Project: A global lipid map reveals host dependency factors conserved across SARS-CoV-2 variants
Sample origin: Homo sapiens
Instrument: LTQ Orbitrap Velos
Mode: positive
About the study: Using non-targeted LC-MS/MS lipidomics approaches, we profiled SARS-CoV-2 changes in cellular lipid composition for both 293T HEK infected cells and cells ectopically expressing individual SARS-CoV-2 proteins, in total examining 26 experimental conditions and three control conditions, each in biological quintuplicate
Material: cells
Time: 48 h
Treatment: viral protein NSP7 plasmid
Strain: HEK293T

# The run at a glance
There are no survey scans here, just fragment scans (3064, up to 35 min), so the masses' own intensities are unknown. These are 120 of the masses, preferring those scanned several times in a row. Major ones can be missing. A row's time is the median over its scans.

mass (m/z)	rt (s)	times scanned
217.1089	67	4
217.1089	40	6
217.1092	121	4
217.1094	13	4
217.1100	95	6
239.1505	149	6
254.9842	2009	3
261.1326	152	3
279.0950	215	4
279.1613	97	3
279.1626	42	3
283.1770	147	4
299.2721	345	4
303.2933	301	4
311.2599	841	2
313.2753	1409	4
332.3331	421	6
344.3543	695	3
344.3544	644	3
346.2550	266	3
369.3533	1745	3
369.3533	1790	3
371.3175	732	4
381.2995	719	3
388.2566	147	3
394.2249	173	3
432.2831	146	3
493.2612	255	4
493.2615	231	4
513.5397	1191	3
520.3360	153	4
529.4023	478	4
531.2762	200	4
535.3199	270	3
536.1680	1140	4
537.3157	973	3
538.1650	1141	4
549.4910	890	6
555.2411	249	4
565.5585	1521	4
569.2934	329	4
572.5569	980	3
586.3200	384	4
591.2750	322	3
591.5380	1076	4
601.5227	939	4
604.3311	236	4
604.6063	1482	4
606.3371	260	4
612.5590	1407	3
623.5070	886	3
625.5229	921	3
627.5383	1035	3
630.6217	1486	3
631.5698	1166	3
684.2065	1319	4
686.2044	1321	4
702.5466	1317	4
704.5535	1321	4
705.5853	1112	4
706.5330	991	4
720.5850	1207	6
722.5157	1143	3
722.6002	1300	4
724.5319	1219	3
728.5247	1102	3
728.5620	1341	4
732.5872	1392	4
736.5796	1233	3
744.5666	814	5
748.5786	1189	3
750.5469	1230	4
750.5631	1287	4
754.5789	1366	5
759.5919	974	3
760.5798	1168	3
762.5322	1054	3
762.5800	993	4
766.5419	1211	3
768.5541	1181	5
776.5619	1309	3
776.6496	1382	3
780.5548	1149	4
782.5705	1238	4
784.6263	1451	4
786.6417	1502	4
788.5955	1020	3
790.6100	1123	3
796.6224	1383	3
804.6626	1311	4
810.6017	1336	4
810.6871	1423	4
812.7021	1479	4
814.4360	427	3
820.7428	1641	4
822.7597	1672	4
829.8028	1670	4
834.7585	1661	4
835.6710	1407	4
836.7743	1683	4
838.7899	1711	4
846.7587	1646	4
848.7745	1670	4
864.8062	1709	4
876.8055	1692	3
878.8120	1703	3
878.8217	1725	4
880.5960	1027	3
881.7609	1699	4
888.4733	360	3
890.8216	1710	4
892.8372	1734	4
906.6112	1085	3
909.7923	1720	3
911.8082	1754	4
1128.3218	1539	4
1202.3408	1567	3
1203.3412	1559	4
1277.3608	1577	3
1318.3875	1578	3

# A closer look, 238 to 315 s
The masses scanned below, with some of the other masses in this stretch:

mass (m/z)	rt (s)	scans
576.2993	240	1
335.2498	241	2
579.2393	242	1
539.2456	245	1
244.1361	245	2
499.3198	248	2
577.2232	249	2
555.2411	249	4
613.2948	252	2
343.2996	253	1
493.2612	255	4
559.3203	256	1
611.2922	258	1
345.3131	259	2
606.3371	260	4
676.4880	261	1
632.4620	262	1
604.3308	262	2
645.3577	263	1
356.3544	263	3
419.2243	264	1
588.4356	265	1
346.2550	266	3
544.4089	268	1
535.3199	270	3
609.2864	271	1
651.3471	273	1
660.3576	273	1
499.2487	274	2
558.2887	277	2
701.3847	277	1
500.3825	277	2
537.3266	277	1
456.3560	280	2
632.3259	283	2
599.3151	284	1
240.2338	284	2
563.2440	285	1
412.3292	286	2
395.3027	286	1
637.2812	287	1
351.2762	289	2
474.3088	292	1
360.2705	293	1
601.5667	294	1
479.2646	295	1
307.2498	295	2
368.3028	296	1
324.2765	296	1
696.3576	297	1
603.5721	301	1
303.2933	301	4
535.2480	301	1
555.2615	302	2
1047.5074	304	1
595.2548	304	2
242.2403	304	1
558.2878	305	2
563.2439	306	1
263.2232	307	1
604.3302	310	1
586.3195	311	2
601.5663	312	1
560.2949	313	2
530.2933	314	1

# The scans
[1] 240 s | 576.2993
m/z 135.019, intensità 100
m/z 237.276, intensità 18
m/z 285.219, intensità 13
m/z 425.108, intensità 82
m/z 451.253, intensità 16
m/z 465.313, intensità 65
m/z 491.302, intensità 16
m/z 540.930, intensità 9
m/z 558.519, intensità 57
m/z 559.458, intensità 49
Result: Best ion formula, uncertain: C35H38N5O3+. This scan alone may not settle the call. Much of the strong signal is not assigned to this ion.

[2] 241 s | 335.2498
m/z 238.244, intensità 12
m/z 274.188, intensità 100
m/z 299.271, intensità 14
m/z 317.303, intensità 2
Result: Best ion formula, uncertain: C23H31N2+. Much of the strong signal is not assigned to this ion.

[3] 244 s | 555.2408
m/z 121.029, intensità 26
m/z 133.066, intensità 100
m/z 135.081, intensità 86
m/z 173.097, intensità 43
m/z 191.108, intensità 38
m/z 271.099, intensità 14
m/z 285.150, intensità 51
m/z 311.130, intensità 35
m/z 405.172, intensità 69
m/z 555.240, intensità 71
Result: Formula candidates: C34H35O7+ 0.85. The first would be C34H34O7 as [M+H]+. Under C34H35O7+: fragments: 405.172 C25H25O5+, 311.130 C19H19O4+, 285.150 C18H21O3+, 271.099 C16H15O4+, 191.108 C12H15O2+, 173.097 C12H13O+, 135.081 C9H11O+, 133.066 C9H9O+, 121.029 C7H5O2+. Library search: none.

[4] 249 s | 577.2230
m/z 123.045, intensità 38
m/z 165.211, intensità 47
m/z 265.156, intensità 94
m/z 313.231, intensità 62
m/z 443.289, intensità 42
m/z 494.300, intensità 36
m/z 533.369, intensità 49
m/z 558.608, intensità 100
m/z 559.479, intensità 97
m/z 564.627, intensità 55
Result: Small ions: 123.045 C7H7O2+. No confident formula. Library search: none.

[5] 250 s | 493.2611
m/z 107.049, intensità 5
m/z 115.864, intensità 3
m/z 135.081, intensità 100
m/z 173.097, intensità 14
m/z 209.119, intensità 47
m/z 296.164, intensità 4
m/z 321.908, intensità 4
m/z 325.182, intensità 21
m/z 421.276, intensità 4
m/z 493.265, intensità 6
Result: Ion formula C30H37O6+; adduct and structure open. (p = 0.99).
Peaks:
493.265 C30H37O6+ precursor
325.182 C21H25O3+
209.119 C12H17O3+
173.097 C12H13O+
135.081 C9H11O+
107.049 C7H7O+

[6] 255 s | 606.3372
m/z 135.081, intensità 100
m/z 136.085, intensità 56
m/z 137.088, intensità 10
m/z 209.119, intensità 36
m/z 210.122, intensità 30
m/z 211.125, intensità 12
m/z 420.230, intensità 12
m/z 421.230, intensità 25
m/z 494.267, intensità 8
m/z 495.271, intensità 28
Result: Best ion formula, uncertain: C36H46NO7+. The selected precursor is its M+2 isotope peak.

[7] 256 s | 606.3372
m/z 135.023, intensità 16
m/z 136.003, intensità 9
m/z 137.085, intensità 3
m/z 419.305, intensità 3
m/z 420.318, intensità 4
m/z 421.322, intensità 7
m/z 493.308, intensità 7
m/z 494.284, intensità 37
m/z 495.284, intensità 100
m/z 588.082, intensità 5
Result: Best ion formula, uncertain: C36H46NO7+. The selected precursor is its M+2 isotope peak.

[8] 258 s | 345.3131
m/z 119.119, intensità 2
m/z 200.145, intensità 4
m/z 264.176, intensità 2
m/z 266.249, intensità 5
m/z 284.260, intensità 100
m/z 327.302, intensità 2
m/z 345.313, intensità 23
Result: Best ion formula, uncertain: C19H41N2O3+. (p = 0.54).
Peaks:
345.313 C19H41N2O3+ precursor
284.260 C17H34NO2+
266.249 C17H32NO+
Candidates for C19H40N2O3 [M+H]+, with the chance of each:
C[N+](C)([O-])CCCNC(=O)CCCCCCCCCCCCCO (in silico) (13%)
something else (87%)

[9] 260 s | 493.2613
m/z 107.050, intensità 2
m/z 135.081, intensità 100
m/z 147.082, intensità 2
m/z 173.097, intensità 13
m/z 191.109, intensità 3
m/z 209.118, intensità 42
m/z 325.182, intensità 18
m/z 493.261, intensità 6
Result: Likely formula C30H36O6 ([M+H]+, ion C30H37O6+). (p = 0.93).
Peaks:
493.261 C30H37O6+ precursor
325.182 C21H25O3+
209.118 C12H17O3+
173.097 C12H13O+
135.081 C9H11O+
Candidates for C30H36O6 [M+H]+, with the chance of each:
C=C(C)c1ccc(OCC(O)COc2ccc(C(C)(C)c3ccc(OCC(O)CO)cc3)cc2)cc1 (in silico) (18%)
something else (82%)

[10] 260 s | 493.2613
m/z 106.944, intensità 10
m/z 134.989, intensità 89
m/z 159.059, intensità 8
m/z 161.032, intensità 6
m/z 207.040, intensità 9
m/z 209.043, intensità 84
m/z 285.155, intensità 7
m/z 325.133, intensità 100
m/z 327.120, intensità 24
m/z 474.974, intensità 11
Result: Ion formula C30H37O6+; adduct and structure open. This scan alone may not settle the call. Much of the strong signal is not assigned to this ion.

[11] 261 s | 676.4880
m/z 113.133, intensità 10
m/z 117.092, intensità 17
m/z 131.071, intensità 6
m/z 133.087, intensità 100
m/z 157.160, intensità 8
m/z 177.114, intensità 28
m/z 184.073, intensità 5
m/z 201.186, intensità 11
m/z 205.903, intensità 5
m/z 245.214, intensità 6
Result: [M+NH4]+ of C32H66O13; best candidate, uncertain: CCCCCCCCOCCOCCOCCOCCOCCOCCOCCOCCOCCOCCOCCOCCO. (p = 0.61).
Peaks:
201.186 C12H25O2+
177.114 C8H17O4+
157.160 C10H21O+
133.087 C6H13O3+
131.071 C6H11O3+
117.092 C6H13O2+
113.133 C8H17+
Candidates for C32H66O13 [M+NH4]+, with the chance of each:
CCCCCCCCOCCOCCOCCOCCOCCOCCOCCOCCOCCOCCOCCOCCO (61%)
something else (39%)

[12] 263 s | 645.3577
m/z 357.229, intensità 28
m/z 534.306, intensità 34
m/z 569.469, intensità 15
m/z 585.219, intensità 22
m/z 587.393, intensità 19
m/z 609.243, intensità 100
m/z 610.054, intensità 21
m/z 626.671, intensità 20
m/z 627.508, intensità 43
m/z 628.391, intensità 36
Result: Ion formula C38H49N2O7+; adduct and structure open. Another ion of the same compound would help confirm this. Much of the strong signal is not assigned to this ion.

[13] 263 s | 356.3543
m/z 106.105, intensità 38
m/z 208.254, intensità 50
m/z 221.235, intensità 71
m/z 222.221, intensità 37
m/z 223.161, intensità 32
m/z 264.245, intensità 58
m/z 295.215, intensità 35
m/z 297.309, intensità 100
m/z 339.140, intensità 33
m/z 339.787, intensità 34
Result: Best ion formula, uncertain: C22H46NO2+. Much of the strong signal is not assigned to this ion.

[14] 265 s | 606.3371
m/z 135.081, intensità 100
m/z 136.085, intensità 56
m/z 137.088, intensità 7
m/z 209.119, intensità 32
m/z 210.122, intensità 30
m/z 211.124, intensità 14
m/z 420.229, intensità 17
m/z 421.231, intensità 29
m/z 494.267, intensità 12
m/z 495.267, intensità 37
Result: Best ion formula, uncertain: C36H46NO7+. The selected precursor is its M+2 isotope peak.

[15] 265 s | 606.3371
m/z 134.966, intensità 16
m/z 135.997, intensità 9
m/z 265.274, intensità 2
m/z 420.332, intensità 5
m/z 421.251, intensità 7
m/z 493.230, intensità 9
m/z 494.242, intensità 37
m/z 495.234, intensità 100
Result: Best ion formula, uncertain: C36H46NO7+. The selected precursor is its M+2 isotope peak.

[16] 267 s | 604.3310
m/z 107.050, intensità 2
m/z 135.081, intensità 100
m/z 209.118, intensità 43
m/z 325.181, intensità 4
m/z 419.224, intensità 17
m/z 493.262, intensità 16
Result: Likely CC(C)(c1ccc(O)cc1)c1ccc(OCC(O)COc2ccc(C(C)(C)c3ccc(OCC(O)CO)cc3)cc2)cc1 (C36H42O7, [M+NH4]+). (p = 0.75).
Peaks:
493.262 C30H37O6+
419.224 C27H31O4+
325.181 C21H25O3+
209.118 C12H17O3+ (*C(C)(C)c1ccc(OCC(O)CO)cc1)
135.081 C9H11O+ (*C(C)(C)c1ccc(O)cc1)
Candidates for C36H42O7 [M+NH4]+, with the chance of each:
CC(C)(c1ccc(O)cc1)c1ccc(OCC(O)COc2ccc(C(C)(C)c3ccc(OCC(O)CO)cc3)cc2)cc1 (75%)
CC(C)(c1ccc(OCC(O)CO)cc1)c1ccc(Oc2ccc(C(C)(C)c3ccc(OCC(O)CO)cc3)cc2)cc1 (4%)
something else (21%)

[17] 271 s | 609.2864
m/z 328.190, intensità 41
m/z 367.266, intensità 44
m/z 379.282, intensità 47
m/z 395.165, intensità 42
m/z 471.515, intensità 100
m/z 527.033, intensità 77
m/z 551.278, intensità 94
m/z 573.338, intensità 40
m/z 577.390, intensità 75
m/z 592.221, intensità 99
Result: Ion formula C36H42NaO7+; adduct and structure open. Another ion of the same compound would help confirm this. Much of the strong signal is not assigned to this ion.

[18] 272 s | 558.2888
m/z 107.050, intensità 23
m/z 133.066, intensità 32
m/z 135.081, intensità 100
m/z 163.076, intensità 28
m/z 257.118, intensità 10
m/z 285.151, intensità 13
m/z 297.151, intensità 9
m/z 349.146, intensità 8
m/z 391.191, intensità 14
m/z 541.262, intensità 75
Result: Likely formula C34H36O6 ([M+NH4]+, ion C34H40NO6+). (p = 0.76).
Peaks:
541.262 C34H37O6+
349.146 C22H21O4+
297.151 C19H21O3+
285.151 C18H21O3+
257.118 C16H17O3+
163.076 C10H11O2+
135.081 C9H11O+
133.066 C9H9O+
107.050 C7H7O+

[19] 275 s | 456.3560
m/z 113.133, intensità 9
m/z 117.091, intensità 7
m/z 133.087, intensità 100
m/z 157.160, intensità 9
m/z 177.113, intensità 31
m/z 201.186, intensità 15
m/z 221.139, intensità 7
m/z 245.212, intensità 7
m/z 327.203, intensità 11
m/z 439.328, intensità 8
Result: Likely formula C22H46O8 ([M+NH4]+, ion C22H50NO8+). (p = 0.99).
Peaks:
439.328 C22H47O8+
327.203 C14H31O8+
245.212 C14H29O3+
221.139 C10H21O5+
201.186 C12H25O2+
177.113 C8H17O4+
157.160 C10H21O+
133.087 C6H13O3+
117.091 C6H13O2+
113.133 C8H17+

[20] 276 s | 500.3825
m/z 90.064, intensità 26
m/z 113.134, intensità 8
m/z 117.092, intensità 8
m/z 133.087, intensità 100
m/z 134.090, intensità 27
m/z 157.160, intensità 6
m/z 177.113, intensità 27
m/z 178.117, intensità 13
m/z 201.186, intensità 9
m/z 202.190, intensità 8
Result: Likely formula C24H50O9 ([M+NH4]+, ion C24H54NO9+). This scan alone may not settle the call. (p = 0.92).
Peaks:
201.186 C12H25O2+
177.113 C8H17O4+
157.160 C10H21O+
133.087 C6H13O3+
117.092 C6H13O2+
113.134 C8H17+
Candidates for C24H50O9 [M+NH4]+, with the chance of each:
CCCCCCCCOCCOCCOCCOCCOCCOCCOCCOCCO (42%)
CCCCC(CC)COCCOCCOCCOCCOCCOCCOCCOCCO (8%)
something else (50%)

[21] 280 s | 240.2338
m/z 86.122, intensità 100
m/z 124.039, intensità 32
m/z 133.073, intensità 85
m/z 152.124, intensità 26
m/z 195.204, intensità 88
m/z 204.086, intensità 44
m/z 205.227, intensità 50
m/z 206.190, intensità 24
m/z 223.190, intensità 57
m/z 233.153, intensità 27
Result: Best ion formula, uncertain: C15H30NO+. This scan alone may not settle the call. Much of the strong signal is not assigned to this ion.

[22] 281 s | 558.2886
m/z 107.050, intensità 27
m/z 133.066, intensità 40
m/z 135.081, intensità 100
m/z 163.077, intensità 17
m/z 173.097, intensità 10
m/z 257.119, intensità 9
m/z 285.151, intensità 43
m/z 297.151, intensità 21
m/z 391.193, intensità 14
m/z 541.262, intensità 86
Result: Likely formula C34H36O6 ([M+NH4]+, ion C34H40NO6+). (p = 0.76).
Peaks:
541.262 C34H37O6+
391.193 C25H27O4+
297.151 C19H21O3+
285.151 C18H21O3+
257.119 C16H17O3+
173.097 C12H13O+
163.077 C10H11O2+
135.081 C9H11O+
133.066 C9H9O+
107.050 C7H7O+

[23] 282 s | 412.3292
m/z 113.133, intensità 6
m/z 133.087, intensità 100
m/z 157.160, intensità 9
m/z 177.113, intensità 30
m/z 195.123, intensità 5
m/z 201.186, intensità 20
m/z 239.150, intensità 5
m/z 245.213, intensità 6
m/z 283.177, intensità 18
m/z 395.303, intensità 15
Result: [M+NH4]+ of C20H42O7; best candidate, uncertain: CCCCCCCCOCCOCCOCCOCCOCCOCCO. (p = 0.54).
Peaks:
395.303 C20H43O7+
283.177 C12H27O7+
239.150 C10H23O6+
201.186 C12H25O2+
195.123 C8H19O5+
177.113 C8H17O4+
157.160 C10H21O+
133.087 C6H13O3+
113.133 C8H17+
Candidates for C20H42O7 [M+NH4]+, with the chance of each:
CCCCCCCCOCCOCCOCCOCCOCCOCCO (54%)
something else (46%)

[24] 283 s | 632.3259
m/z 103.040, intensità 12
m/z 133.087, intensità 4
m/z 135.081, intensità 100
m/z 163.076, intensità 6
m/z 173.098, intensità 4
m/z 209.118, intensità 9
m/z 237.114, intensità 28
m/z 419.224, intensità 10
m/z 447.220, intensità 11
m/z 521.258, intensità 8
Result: Small ions: 135.081 C9H11O+, 103.040 C4H7O3+. Formula candidates: C37H46NO8+ 0.46. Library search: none.

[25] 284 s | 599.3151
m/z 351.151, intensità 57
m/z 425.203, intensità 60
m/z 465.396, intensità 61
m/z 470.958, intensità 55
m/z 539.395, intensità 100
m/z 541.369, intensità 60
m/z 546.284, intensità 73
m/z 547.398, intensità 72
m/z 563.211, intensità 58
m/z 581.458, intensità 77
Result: Best ion formula, uncertain: C36H43N2O6+. Another ion of the same compound would help confirm this. Much of the strong signal is not assigned to this ion.

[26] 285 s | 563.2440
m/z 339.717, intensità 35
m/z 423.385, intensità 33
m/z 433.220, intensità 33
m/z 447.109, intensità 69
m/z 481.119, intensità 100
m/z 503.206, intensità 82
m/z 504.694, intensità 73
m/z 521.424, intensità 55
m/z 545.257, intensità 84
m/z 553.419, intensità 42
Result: Best ion formula, uncertain: C34H36NaO6+. Another ion of the same compound would help confirm this. Much of the strong signal is not assigned to this ion.

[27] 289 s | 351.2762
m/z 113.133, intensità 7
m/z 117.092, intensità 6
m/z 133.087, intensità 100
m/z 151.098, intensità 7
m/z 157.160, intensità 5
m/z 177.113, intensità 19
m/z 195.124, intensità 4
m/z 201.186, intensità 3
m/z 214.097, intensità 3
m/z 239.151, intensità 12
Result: [M+H]+ of C18H38O6; best candidate, uncertain: 3,6,9,12,15-Pentaoxatricosan-1-ol, CCCCCCCCOCCOCCOCCOCCOCCO. (p = 0.70). Class: Organooxygen compounds.
Peaks:
239.151 C10H23O6+
195.124 C8H19O5+
177.113 C8H17O4+
157.160 C10H21O+
151.098 C6H15O4+
133.087 C6H13O3+
117.092 C6H13O2+
113.133 C8H17+
Candidates for C18H38O6 [M+H]+, with the chance of each:
3,6,9,12,15-Pentaoxatricosan-1-ol, CCCCCCCCOCCOCCOCCOCCOCCO (70%)
something else (30%)

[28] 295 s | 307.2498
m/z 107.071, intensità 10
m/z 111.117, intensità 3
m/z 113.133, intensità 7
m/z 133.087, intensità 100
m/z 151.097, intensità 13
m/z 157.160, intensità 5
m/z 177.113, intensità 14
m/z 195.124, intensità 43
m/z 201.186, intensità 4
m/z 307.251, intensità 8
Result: Likely CCCCCCCCOCCOCCOCCOCCO (C16H34O5, [M+H]+). (p = 0.82).
Peaks:
307.251 C16H35O5+ precursor
201.186 C12H25O2+ (*CCOCCOCCCCCCCC)
195.124 C8H19O5+ (*OCCOCCOCCOCCO)
177.113 C8H17O4+ (*CCOCCOCCOCCO)
157.160 C10H21O+ (*CCOCCCCCCCC)
151.097 C6H15O4+ (*OCCOCCOCCO)
133.087 C6H13O3+ (*CCOCCOCCO)
113.133 C8H17+ (*CCCCCCCC)
107.071 C4H11O3+ (*OCCOCCO)
Candidates for C16H34O5 [M+H]+, with the chance of each:
CCCCCCCCOCCOCCOCCOCCO (82%)
something else (18%)

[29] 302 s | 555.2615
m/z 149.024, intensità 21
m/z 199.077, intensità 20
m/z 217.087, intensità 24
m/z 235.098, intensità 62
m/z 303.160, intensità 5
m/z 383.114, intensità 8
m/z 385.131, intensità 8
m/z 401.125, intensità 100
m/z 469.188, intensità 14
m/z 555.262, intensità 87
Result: Formula candidates: C31H39O9+ 0.89. Under C31H39O9+: assigned product ions: 469.188 C26H29O8+, 401.125 C21H21O8+, 385.131 C21H21O7+, 383.114 C21H19O7+, 303.160 C18H23O4+, 235.098 C13H15O4+, 217.087 C13H13O3+, 199.077 C13H11O2+, 149.024 C8H5O3+. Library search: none.

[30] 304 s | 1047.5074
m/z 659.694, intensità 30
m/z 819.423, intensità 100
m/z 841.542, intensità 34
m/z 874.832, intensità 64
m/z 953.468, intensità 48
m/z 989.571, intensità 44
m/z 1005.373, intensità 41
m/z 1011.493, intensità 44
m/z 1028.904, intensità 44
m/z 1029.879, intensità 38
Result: Best ion formula, uncertain: C50H79O23+.

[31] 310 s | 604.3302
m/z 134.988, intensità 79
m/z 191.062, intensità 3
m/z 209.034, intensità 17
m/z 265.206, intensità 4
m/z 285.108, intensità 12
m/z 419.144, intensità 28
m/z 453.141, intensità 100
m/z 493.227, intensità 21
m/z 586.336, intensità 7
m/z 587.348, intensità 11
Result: Ion formula C36H46NO7+; adduct and structure open. This scan alone may not settle the call. Much of the strong signal is not assigned to this ion.

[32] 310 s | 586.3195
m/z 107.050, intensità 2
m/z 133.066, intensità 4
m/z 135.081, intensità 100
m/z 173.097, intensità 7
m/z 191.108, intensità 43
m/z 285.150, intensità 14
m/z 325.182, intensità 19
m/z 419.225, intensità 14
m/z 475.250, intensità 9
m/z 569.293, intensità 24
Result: [M+NH4]+ of C36H40O6; best candidate, uncertain: CC(C)(c1ccc(O)cc1)c1ccc(OCC(O)COc2ccc(C(C)(C)c3ccc(OCC4CO4)cc3)cc2)cc1. (p = 0.57).
Peaks:
569.293 C36H41O6+
475.250 C30H35O5+
419.225 C27H31O4+
325.182 C21H25O3+
285.150 C18H21O3+
191.108 C12H15O2+
173.097 C12H13O+
135.081 C9H11O+
Candidates for C36H40O6 [M+NH4]+, with the chance of each:
CC(C)(c1ccc(O)cc1)c1ccc(OCC(O)COc2ccc(C(C)(C)c3ccc(OCC4CO4)cc3)cc2)cc1 (57%)
CC1(C)c2ccc(cc2)OCC(O)COc2ccc(cc2)C(C)(C)c2ccc(cc2)OCC(O)COc2ccc1cc2 (12%)
something else (31%)

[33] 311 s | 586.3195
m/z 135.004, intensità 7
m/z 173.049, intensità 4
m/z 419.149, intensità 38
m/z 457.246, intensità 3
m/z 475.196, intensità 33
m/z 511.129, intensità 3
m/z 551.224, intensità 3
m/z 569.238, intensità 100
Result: Ion formula C36H44NO6+; adduct and structure open. This scan alone may not settle the call. Much of the strong signal is not assigned to this ion.

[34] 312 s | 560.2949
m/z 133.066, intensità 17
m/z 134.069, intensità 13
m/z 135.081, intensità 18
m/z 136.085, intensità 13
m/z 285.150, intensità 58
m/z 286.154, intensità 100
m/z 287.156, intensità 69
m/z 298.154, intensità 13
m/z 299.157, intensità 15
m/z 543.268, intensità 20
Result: Best ion formula, uncertain: C34H40NO6+. The selected precursor is its M+2 isotope peak.

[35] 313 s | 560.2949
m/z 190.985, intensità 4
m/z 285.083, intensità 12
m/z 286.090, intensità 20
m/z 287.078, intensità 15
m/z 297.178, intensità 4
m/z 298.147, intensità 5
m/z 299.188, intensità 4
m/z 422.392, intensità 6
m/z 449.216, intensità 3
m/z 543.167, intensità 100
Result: Best ion formula, uncertain: C34H40NO6+. The selected precursor is its M+2 isotope peak.

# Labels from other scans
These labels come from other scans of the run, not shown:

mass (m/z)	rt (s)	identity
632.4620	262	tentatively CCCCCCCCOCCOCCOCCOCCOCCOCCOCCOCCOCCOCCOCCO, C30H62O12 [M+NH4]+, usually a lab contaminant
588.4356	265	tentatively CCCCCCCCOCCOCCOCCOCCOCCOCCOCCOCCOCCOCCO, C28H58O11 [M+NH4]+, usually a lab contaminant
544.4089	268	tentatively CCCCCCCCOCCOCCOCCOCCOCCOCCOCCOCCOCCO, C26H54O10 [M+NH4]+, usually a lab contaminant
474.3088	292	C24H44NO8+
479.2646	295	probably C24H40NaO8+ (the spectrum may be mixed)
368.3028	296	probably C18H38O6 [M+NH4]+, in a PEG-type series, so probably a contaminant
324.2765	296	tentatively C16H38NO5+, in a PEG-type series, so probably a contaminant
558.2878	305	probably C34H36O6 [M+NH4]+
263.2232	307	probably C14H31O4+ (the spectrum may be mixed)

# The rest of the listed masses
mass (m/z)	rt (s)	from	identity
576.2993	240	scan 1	tentatively C35H38N5O3+ (the spectrum may be mixed)
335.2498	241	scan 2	tentatively C23H31N2+ (the spectrum may be mixed)
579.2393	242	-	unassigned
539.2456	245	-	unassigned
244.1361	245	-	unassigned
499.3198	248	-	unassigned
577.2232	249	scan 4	unassigned
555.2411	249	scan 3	unassigned
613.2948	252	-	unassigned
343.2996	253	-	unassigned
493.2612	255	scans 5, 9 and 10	probably C30H36O6 [M+H]+
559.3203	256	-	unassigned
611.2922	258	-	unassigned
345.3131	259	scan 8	tentatively C19H41N2O3+
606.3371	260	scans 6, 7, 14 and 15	perhaps an isotope peak of C36H46NO7+
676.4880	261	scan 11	tentatively CCCCCCCCOCCOCCOCCOCCOCCOCCOCCOCCOCCOCCOCCOCCO, C32H66O13 [M+NH4]+, usually a lab contaminant
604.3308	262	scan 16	likely CC(C)(c1ccc(O)cc1)c1ccc(OCC(O)COc2ccc(C(C)(C)c3ccc(OCC(O)CO)cc3)cc2)cc1, C36H42O7 [M+NH4]+, usually a lab contaminant
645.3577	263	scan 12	probably C38H49N2O7+ (the spectrum may be mixed)
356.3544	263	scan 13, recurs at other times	tentatively C22H46NO2+ (the spectrum may be mixed) (perhaps background, or a peak's tail)
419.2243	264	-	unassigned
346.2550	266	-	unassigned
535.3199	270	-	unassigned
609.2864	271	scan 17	probably C36H42NaO7+ (the spectrum may be mixed)
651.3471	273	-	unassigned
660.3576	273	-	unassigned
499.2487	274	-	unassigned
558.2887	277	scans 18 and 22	probably C34H36O6 [M+NH4]+
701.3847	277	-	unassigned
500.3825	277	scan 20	probably C24H50O9 [M+NH4]+, in a PEG-type series, so probably a contaminant
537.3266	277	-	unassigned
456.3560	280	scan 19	probably C22H46O8 [M+NH4]+, in a PEG-type series, so probably a contaminant
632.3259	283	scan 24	unassigned
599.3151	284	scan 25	tentatively C36H43N2O6+ (the spectrum may be mixed)
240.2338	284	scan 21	tentatively C15H30NO+ (the spectrum may be mixed)
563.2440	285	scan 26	tentatively C34H36NaO6+ (the spectrum may be mixed)
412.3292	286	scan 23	tentatively CCCCCCCCOCCOCCOCCOCCOCCOCCO, C20H42O7 [M+NH4]+, usually a lab contaminant
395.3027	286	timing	probably [M+H]+ of the molecule that gives 412.3292 (tentatively CCCCCCCCOCCOCCOCCOCCOCCOCCO), usually a lab contaminant
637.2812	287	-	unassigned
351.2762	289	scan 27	tentatively 3,6,9,12,15-Pentaoxatricosan-1-ol, C18H38O6 [M+H]+, usually a lab contaminant
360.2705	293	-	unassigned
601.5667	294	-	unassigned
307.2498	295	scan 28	likely CCCCCCCCOCCOCCOCCOCCO, C16H34O5 [M+H]+, usually a lab contaminant
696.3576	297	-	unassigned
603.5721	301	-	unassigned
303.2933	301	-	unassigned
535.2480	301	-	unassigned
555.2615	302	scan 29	unassigned
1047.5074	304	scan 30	tentatively C50H79O23+
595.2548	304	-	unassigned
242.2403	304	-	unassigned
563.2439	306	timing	probably [M+Na]+ of the molecule that gives 558.2878 (C34H36O6)
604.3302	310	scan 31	probably C36H46NO7+ (the spectrum may be mixed)
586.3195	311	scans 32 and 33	tentatively CC(C)(c1ccc(O)cc1)c1ccc(OCC(O)COc2ccc(C(C)(C)c3ccc(OCC4CO4)cc3)cc2)cc1, C36H40O6 [M+NH4]+, usually a lab contaminant
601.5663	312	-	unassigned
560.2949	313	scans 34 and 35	perhaps an isotope peak of C34H40NO6+
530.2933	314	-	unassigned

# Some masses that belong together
- At 286 s, 2 masses probably come from one molecule, tentatively CCCCCCCCOCCOCCOCCOCCOCCOCCO (C20H42O7), usually a lab contaminant: 412.3292 [M+NH4]+ and 395.3027 [M+H]+.
- At 305 s, 2 masses probably come from one molecule, C34H36O6: 558.2878 [M+NH4]+ and 563.2439 [M+Na]+.